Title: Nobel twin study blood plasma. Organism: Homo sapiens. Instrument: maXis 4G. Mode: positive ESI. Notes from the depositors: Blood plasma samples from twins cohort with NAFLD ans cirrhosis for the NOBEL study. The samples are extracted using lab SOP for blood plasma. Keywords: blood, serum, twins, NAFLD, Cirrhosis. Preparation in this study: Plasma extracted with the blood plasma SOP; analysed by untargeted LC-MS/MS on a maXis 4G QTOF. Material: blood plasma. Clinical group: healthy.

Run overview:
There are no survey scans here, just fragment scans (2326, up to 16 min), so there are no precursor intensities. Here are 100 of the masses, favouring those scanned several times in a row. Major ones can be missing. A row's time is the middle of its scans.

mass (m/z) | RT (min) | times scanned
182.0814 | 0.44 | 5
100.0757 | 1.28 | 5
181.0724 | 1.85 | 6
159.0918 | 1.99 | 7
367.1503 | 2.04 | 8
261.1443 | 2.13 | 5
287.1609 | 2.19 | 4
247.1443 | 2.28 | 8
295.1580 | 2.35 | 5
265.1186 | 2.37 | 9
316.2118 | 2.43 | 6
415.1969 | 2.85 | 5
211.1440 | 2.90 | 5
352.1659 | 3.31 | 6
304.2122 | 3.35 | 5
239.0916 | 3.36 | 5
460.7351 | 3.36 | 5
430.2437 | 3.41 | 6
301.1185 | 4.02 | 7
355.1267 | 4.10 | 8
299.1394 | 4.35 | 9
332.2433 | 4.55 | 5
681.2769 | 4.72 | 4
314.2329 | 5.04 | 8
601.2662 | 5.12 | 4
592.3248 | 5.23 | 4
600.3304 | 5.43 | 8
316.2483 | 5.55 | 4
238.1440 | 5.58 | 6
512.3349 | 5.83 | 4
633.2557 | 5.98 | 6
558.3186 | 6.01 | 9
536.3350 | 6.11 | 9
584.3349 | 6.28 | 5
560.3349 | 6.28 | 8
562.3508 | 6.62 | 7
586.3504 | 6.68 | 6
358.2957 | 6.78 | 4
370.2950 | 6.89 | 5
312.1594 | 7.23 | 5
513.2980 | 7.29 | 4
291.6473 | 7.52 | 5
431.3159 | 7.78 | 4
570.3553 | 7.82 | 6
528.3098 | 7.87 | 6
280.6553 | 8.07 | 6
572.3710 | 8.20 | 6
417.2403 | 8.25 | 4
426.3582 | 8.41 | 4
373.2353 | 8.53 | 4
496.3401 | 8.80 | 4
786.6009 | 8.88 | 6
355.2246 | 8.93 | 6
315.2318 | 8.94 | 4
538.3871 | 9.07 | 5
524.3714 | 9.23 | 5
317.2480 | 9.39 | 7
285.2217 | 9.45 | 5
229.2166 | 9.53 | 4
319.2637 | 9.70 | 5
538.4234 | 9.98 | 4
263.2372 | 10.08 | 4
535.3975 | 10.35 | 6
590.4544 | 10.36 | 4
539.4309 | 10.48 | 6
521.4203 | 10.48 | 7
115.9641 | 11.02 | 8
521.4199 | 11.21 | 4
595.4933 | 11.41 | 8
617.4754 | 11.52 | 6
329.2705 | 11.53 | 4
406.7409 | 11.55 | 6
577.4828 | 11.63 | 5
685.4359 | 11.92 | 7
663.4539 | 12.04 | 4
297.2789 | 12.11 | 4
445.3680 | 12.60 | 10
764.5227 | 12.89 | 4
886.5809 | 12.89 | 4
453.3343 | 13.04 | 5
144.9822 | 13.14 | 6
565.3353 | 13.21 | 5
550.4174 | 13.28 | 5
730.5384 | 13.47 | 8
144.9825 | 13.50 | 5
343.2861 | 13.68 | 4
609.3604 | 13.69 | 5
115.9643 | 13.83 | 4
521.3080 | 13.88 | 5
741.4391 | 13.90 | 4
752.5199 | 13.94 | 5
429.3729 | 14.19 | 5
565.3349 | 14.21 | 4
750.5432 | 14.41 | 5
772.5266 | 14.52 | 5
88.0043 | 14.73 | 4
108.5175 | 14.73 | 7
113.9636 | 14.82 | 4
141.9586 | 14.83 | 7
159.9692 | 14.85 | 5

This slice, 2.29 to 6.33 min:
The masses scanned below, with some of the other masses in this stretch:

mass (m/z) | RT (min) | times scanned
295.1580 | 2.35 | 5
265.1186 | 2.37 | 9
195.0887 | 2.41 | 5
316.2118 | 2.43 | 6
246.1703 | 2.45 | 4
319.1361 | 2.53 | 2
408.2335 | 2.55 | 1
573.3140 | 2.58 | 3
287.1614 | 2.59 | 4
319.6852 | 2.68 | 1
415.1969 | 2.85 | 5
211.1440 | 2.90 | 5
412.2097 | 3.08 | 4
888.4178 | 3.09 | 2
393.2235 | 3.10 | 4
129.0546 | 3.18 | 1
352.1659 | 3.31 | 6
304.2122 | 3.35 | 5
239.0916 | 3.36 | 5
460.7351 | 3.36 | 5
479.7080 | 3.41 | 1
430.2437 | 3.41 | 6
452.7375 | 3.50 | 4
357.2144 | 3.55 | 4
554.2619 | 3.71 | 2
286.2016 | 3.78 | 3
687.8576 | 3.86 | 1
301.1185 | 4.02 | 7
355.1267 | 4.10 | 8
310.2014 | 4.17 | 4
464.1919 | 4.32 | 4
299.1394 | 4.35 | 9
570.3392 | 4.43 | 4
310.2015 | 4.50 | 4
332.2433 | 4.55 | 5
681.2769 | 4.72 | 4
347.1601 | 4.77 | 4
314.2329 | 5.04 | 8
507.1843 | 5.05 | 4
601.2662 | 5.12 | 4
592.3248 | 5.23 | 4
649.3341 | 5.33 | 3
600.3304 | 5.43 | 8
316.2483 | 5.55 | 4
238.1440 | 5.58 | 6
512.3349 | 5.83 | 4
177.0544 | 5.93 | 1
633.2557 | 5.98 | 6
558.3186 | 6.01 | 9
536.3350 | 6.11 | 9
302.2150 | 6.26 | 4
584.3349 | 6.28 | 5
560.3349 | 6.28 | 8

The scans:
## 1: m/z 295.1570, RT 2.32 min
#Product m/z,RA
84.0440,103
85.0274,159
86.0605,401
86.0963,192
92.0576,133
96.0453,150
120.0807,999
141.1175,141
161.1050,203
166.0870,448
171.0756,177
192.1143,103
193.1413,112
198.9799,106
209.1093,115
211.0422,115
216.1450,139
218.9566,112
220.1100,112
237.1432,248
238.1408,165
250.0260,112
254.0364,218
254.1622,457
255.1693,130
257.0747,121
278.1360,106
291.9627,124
Fragments with one fitting formula: 120.0807 C8H10N+, 86.0963 C5H12N+, 86.0605 C4H8NO+, 84.0440 C4H6NO+. Commonly read as 120.0807 (phenylalanine immonium), 86.0963 (leucine or isoleucine immonium), though other structures fit.

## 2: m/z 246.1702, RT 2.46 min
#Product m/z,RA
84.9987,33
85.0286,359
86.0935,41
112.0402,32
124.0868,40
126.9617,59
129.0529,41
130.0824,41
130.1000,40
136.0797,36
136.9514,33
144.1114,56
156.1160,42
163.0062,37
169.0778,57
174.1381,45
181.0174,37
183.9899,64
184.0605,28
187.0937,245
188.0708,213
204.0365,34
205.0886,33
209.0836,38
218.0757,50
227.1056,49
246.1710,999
Best ion formula, uncertain: C12H24NO4+.

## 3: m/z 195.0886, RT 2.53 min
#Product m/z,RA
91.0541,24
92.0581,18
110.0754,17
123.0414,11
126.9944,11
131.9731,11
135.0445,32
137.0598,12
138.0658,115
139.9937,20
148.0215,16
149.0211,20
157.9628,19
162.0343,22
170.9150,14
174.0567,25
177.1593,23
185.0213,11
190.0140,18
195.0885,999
Fragments with one fitting formula: 138.0658 C6H8N3O+, 137.0598 C8H9O2+, 91.0541 C7H7+. Commonly read as 91.0541 (benzyl or tropylium), though other structures fit.

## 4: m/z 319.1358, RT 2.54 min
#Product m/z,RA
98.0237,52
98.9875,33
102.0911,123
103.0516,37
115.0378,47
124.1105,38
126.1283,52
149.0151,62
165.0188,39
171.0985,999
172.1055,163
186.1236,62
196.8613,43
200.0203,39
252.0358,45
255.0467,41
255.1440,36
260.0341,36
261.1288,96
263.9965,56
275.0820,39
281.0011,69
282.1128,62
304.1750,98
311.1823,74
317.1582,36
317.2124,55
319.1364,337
Fragments with one fitting formula: 102.0911 C5H12NO+, 98.0237 C4H4NO2+.

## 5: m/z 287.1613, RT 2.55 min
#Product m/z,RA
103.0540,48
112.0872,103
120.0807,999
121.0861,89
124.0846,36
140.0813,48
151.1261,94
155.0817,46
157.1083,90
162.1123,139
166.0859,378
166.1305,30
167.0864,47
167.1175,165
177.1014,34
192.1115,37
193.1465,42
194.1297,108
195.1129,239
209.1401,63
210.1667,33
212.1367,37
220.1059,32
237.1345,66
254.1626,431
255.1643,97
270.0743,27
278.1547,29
Fragments with one fitting formula: 167.1175 C9H15N2O+, 162.1123 C7H16NO3+, 157.1083 C6H13N4O+, 120.0807 C8H10N+, 112.0872 C5H10N3+. Commonly read as 120.0807 (phenylalanine immonium), though other structures fit.

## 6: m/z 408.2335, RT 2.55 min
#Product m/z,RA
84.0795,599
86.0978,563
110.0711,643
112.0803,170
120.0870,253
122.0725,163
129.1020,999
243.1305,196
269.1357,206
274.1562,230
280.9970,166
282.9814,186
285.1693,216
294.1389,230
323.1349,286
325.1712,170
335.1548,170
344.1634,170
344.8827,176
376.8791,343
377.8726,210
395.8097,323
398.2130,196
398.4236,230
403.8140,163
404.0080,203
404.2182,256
Fragments with one fitting formula: 129.1020 C6H13N2O+, 110.0711 C5H8N3+. Commonly read as 110.0711 (histidine immonium), though other structures fit.

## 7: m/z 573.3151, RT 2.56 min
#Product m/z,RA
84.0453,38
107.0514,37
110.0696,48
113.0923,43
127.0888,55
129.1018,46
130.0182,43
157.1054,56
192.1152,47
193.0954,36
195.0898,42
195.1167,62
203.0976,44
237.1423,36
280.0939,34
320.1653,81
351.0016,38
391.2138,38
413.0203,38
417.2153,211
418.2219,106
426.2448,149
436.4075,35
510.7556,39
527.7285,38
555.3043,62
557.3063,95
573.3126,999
Likely NC(N)=NCCCC(N)C(=O)N1CCCC1C(=O)N1CCCC1C(=O)NCC(=O)NC(Cc1ccccc1)C(=O)O or a close isomer (C27H40N8O6, [M+H]+).
Peaks: 84.0453: C4H6NO+; 129.1018: C6H13N2O+; 192.1152: C12H16O2+•; 195.0898: C10H13NO3+•; 195.1167: C15H15+; 280.0939: C13H10N7O+; 320.1653: C21H22NO2+; 426.2448: C18H32N7O5+; 555.3043: C27H39N8O5+ (H2O lost); 573.3126: precursor

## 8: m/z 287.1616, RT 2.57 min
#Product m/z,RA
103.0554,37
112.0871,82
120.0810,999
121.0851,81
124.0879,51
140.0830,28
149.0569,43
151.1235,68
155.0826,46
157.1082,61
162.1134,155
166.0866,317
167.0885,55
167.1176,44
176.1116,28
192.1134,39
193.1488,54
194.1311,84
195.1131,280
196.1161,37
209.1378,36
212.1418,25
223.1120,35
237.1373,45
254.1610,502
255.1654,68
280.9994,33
Fragments with one fitting formula: 166.0866 C9H12NO2+, 157.1082 C6H13N4O+, 120.0810 C8H10N+, 112.0871 C5H10N3+. Commonly read as 120.0810 (phenylalanine immonium), though other structures fit.

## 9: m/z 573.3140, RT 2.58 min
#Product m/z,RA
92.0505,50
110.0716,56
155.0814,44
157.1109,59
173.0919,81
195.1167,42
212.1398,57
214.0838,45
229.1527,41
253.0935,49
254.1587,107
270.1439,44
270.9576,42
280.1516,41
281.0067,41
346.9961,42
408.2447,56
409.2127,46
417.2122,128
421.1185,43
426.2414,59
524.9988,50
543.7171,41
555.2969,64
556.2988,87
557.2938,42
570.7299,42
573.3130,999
Best ion formula, uncertain: C27H41N8O6+.
Peaks: 110.0716: C5H8N3+; 155.0814: C7H11N2O2+; 173.0919: C7H13N2O3+; 195.1167: C15H15+; 212.1398: C10H18N3O2+; 214.0838: C9H8N7+; 270.1439: C12H20N3O4+; 280.1516: C11H18N7O2+; 417.2122: C21H29N4O5+; 426.2414: C25H28N7+; 557.2938: C27H39N7O6+•; 573.3130: precursor
Possible structures for C27H40N8O6 [M+H]+ (probability): NC(N)=NCCCC(N)C(=O)N1CCCC1C(=O)N1CCCC1C(=O)NCC(=O)NC(Cc1ccccc1)C(=O)O, p=43%; not listed, p=57%

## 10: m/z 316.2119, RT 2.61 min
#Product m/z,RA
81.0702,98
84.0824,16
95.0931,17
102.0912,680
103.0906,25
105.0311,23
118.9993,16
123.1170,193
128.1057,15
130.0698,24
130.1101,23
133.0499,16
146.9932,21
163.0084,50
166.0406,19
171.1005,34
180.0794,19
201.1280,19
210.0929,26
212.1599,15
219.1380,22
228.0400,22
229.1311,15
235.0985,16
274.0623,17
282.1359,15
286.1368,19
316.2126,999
Ion C16H30NO5+, likely [M+H]+ of C16H29NO5; structure open. A better scan would help confirm this.
Peaks: 81.0702: C6H9+; 102.0912: C5H12NO+; 123.1170: C9H15+; 316.2126: precursor
Possible structures for C16H29NO5 [M+H]+ (probability): COC(=O)CCC(=O)OCCN1C(C)(C)CC(O)CC1(C)C, p=16%; not listed, p=84%

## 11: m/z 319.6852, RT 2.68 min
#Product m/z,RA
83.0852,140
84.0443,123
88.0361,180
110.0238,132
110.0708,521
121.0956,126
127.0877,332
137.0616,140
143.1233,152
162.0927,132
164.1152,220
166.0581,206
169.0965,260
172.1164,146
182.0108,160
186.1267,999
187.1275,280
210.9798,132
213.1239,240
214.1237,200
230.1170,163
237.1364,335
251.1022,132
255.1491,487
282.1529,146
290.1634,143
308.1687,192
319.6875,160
Fragments with one fitting formula: 110.0708 C5H8N3+, 110.0238 C5H4NO2+, 84.0443 C4H6NO+, 83.0852 C6H11+. Commonly read as 110.0708 (histidine immonium), though other structures fit.

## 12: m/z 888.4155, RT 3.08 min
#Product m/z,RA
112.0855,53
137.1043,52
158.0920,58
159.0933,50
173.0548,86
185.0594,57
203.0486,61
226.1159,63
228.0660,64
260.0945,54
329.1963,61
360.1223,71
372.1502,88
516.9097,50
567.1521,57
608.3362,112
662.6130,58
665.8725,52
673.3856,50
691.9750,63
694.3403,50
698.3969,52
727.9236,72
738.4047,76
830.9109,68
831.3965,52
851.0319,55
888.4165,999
Tentatively Propranolol glucuronide, CC(C)NCC(COc1cccc2ccccc12)OC1OC(C(=O)O)C(O)C(O)C1O or a related isomer (C22H29NO8, [2M+NH4]+). This ion alone may not settle the call.
Peaks: 158.0920: C6H12N3O2+; 173.0548: C6H9N2O4+; 185.0594: C12H9O2+; 228.0660: C13H10NO3+; 260.0945: C17H12N2O+•; 329.1963: C17H29O6+; 360.1223: C22H18NO4+; 673.3856: C40H53N2O7+; 694.3403: C30H52N3O15+; 888.4165: precursor

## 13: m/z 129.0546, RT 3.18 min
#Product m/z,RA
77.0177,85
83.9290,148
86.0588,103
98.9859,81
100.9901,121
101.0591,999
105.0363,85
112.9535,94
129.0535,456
Ion C6H9O3+, likely [M+H]+ of C6H8O3; structure open.
Peaks: 101.0591: C5H9O2+ (CO lost); 129.0535: precursor
Possible structures for C6H8O3 [M+H]+ (probability): Furaneol, CC1=C(O)C(=O)C(C)O1, p=18%; 5-methylperoxypenta-2,4-dienal, COOC=CC=CC=O, p=3%; not listed, p=79%

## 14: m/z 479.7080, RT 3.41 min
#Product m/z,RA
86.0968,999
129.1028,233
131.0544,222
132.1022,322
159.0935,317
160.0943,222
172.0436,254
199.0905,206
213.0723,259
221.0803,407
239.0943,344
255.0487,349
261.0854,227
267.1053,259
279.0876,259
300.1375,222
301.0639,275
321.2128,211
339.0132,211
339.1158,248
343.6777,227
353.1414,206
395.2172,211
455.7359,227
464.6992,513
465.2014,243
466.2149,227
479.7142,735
Fragments with one fitting formula: 132.1022 C6H14NO2+, 129.1028 C6H13N2O+, 86.0968 C5H12N+. Commonly read as 86.0968 (leucine or isoleucine immonium), though other structures fit.

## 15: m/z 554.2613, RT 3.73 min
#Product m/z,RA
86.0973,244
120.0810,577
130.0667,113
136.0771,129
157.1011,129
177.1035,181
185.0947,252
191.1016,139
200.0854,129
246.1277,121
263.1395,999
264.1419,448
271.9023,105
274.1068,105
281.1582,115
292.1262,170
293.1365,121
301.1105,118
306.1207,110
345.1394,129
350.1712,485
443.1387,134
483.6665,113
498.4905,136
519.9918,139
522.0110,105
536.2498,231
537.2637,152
Composition C28H36N5O7+; not identified further.
Peaks: 86.0973: C5H12N+; 120.0810: C8H10N+; 157.1011: C12H13+; 185.0947: C11H11N3+•; 246.1277: C18H16N+; 263.1395: C14H19N2O3+; 274.1068: C15H16NO4+; 293.1365: C14H19N3O4+•; 301.1105: C20H15NO2+•; 350.1712: C17H24N3O5+; 536.2498: C28H34N5O6+ (H2O lost)
Possible structures for C28H35N5O7 [M+H]+ (probability): NCC(=O)NC(Cc1ccccc1)C(=O)NC(CO)C(=O)N1CCCC1C(=O)NC(Cc1ccccc1)C(=O)O, p=7%; NC(Cc1ccc(O)cc1)C(=O)NC1CCCCC(C(=O)O)NC(=O)C(Cc2ccccc2)NC(=O)CNC1=O, p=4%; not listed, p=89%

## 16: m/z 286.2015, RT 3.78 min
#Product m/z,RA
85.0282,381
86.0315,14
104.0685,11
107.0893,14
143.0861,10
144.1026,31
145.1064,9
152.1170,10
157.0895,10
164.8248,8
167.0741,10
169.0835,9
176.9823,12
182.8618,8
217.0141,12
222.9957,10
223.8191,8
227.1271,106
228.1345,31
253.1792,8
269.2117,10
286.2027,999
Fragments are those of a acylcarnitine. Mass fits CAR 8:1, C15H27NO4, as [M+H]+.
Peaks: 85.0282: C4H5O2+; 144.1026: C7H14NO2+; 227.1271: C12H19O4+ (C3H9N lost); 286.2027: precursor

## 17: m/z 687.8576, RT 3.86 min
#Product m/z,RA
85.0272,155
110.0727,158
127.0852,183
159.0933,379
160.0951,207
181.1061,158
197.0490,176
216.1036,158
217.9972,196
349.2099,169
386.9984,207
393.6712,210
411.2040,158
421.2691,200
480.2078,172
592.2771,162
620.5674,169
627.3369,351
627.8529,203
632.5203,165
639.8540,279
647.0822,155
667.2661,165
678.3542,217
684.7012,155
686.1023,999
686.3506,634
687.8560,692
Mass differences fit CH4S to 639.8540.

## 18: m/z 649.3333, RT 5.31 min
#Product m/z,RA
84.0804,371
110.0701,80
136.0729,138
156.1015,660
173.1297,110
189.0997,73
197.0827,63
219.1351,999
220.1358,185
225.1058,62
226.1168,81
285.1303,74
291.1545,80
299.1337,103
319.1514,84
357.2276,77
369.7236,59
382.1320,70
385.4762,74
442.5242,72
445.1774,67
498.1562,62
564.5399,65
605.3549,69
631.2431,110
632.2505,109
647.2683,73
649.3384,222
Fragments with one fitting formula: 156.1015 C8H14NO2+, 84.0804 C5H10N+. Commonly read as 84.0804 (lysine or pipecolate immonium), though other structures fit.

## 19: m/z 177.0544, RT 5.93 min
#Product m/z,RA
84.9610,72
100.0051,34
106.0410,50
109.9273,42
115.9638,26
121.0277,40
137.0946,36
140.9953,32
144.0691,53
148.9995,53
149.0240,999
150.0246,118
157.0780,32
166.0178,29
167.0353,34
Composition C10H9O3+; not identified further.
Peaks: 149.0240: C8H5O3+ (C2H4 lost)
Possible structures for C10H10O4 [M+H-H2O]+ (probability): Monoethyl phthalate, CCOC(=O)c1ccccc1C(=O)O, p=18%; not listed, p=82%

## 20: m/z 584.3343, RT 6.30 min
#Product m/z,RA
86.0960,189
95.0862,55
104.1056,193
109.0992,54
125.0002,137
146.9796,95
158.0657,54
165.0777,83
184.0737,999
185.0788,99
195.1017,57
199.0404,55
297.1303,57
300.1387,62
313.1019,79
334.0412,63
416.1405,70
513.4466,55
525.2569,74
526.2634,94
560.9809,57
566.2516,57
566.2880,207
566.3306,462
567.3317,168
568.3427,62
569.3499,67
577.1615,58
Composition C30H51NO8P+; not identified further. Class: Glycerophospholipids.
Peaks: 86.0960: C5H12N+; 95.0862: C7H11+; 125.0002: C2H6O4P+; 184.0737: C5H15NO4P+; 195.1017: C11H15O3+; 300.1387: C21H18NO+

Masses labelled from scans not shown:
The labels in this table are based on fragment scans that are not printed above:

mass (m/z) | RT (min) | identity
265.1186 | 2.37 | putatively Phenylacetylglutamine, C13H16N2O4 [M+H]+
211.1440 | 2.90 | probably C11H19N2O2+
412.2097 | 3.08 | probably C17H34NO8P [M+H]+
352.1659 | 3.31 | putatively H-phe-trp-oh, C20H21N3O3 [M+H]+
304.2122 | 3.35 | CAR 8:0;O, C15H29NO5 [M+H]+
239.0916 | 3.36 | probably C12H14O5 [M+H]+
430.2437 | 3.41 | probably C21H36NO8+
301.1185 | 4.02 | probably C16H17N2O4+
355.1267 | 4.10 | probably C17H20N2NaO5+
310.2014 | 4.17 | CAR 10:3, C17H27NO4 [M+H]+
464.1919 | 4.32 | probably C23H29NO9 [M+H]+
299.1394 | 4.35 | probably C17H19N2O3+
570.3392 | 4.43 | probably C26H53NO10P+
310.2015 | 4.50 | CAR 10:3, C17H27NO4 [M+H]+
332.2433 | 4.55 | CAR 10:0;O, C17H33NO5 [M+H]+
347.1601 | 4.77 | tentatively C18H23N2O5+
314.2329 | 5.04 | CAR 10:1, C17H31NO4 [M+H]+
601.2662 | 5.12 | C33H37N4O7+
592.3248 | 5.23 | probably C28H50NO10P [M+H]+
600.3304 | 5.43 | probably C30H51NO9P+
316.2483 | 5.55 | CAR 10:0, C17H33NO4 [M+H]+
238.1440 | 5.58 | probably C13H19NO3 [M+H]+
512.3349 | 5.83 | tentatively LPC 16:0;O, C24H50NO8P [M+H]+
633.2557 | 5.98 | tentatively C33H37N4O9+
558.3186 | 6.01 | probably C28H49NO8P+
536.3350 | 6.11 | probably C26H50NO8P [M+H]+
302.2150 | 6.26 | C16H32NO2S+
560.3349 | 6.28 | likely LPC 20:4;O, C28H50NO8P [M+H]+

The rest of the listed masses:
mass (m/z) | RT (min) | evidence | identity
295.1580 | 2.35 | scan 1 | unassigned
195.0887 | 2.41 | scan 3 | unassigned
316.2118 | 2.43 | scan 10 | probably C16H29NO5 [M+H]+
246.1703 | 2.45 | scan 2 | tentatively C12H24NO4+
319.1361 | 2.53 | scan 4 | unassigned
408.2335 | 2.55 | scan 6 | unassigned
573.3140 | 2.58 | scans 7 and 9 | likely NC(N)=NCCCC(N)C(=O)N1CCCC1C(=O)N1CCCC1C(=O)NCC(=O)NC(Cc1ccccc1)C(=O)O or an isomer, C27H40N8O6 [M+H]+
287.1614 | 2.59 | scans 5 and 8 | unassigned
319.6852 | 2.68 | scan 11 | unassigned
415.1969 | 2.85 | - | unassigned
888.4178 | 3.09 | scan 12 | tentatively Propranolol glucuronide or an isomer, C22H29NO8 [2M+NH4]+
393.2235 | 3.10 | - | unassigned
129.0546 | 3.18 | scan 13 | probably C6H8O3 [M+H]+
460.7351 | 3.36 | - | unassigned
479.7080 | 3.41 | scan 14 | unassigned
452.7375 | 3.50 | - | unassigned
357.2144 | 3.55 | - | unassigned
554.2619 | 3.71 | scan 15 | C28H36N5O7+
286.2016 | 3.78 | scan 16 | CAR 8:1, C15H27NO4 [M+H]+
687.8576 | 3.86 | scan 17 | unassigned
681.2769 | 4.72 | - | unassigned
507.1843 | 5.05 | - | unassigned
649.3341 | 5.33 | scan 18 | unassigned
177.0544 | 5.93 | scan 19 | C10H9O3+
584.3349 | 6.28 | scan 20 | C30H51NO8P+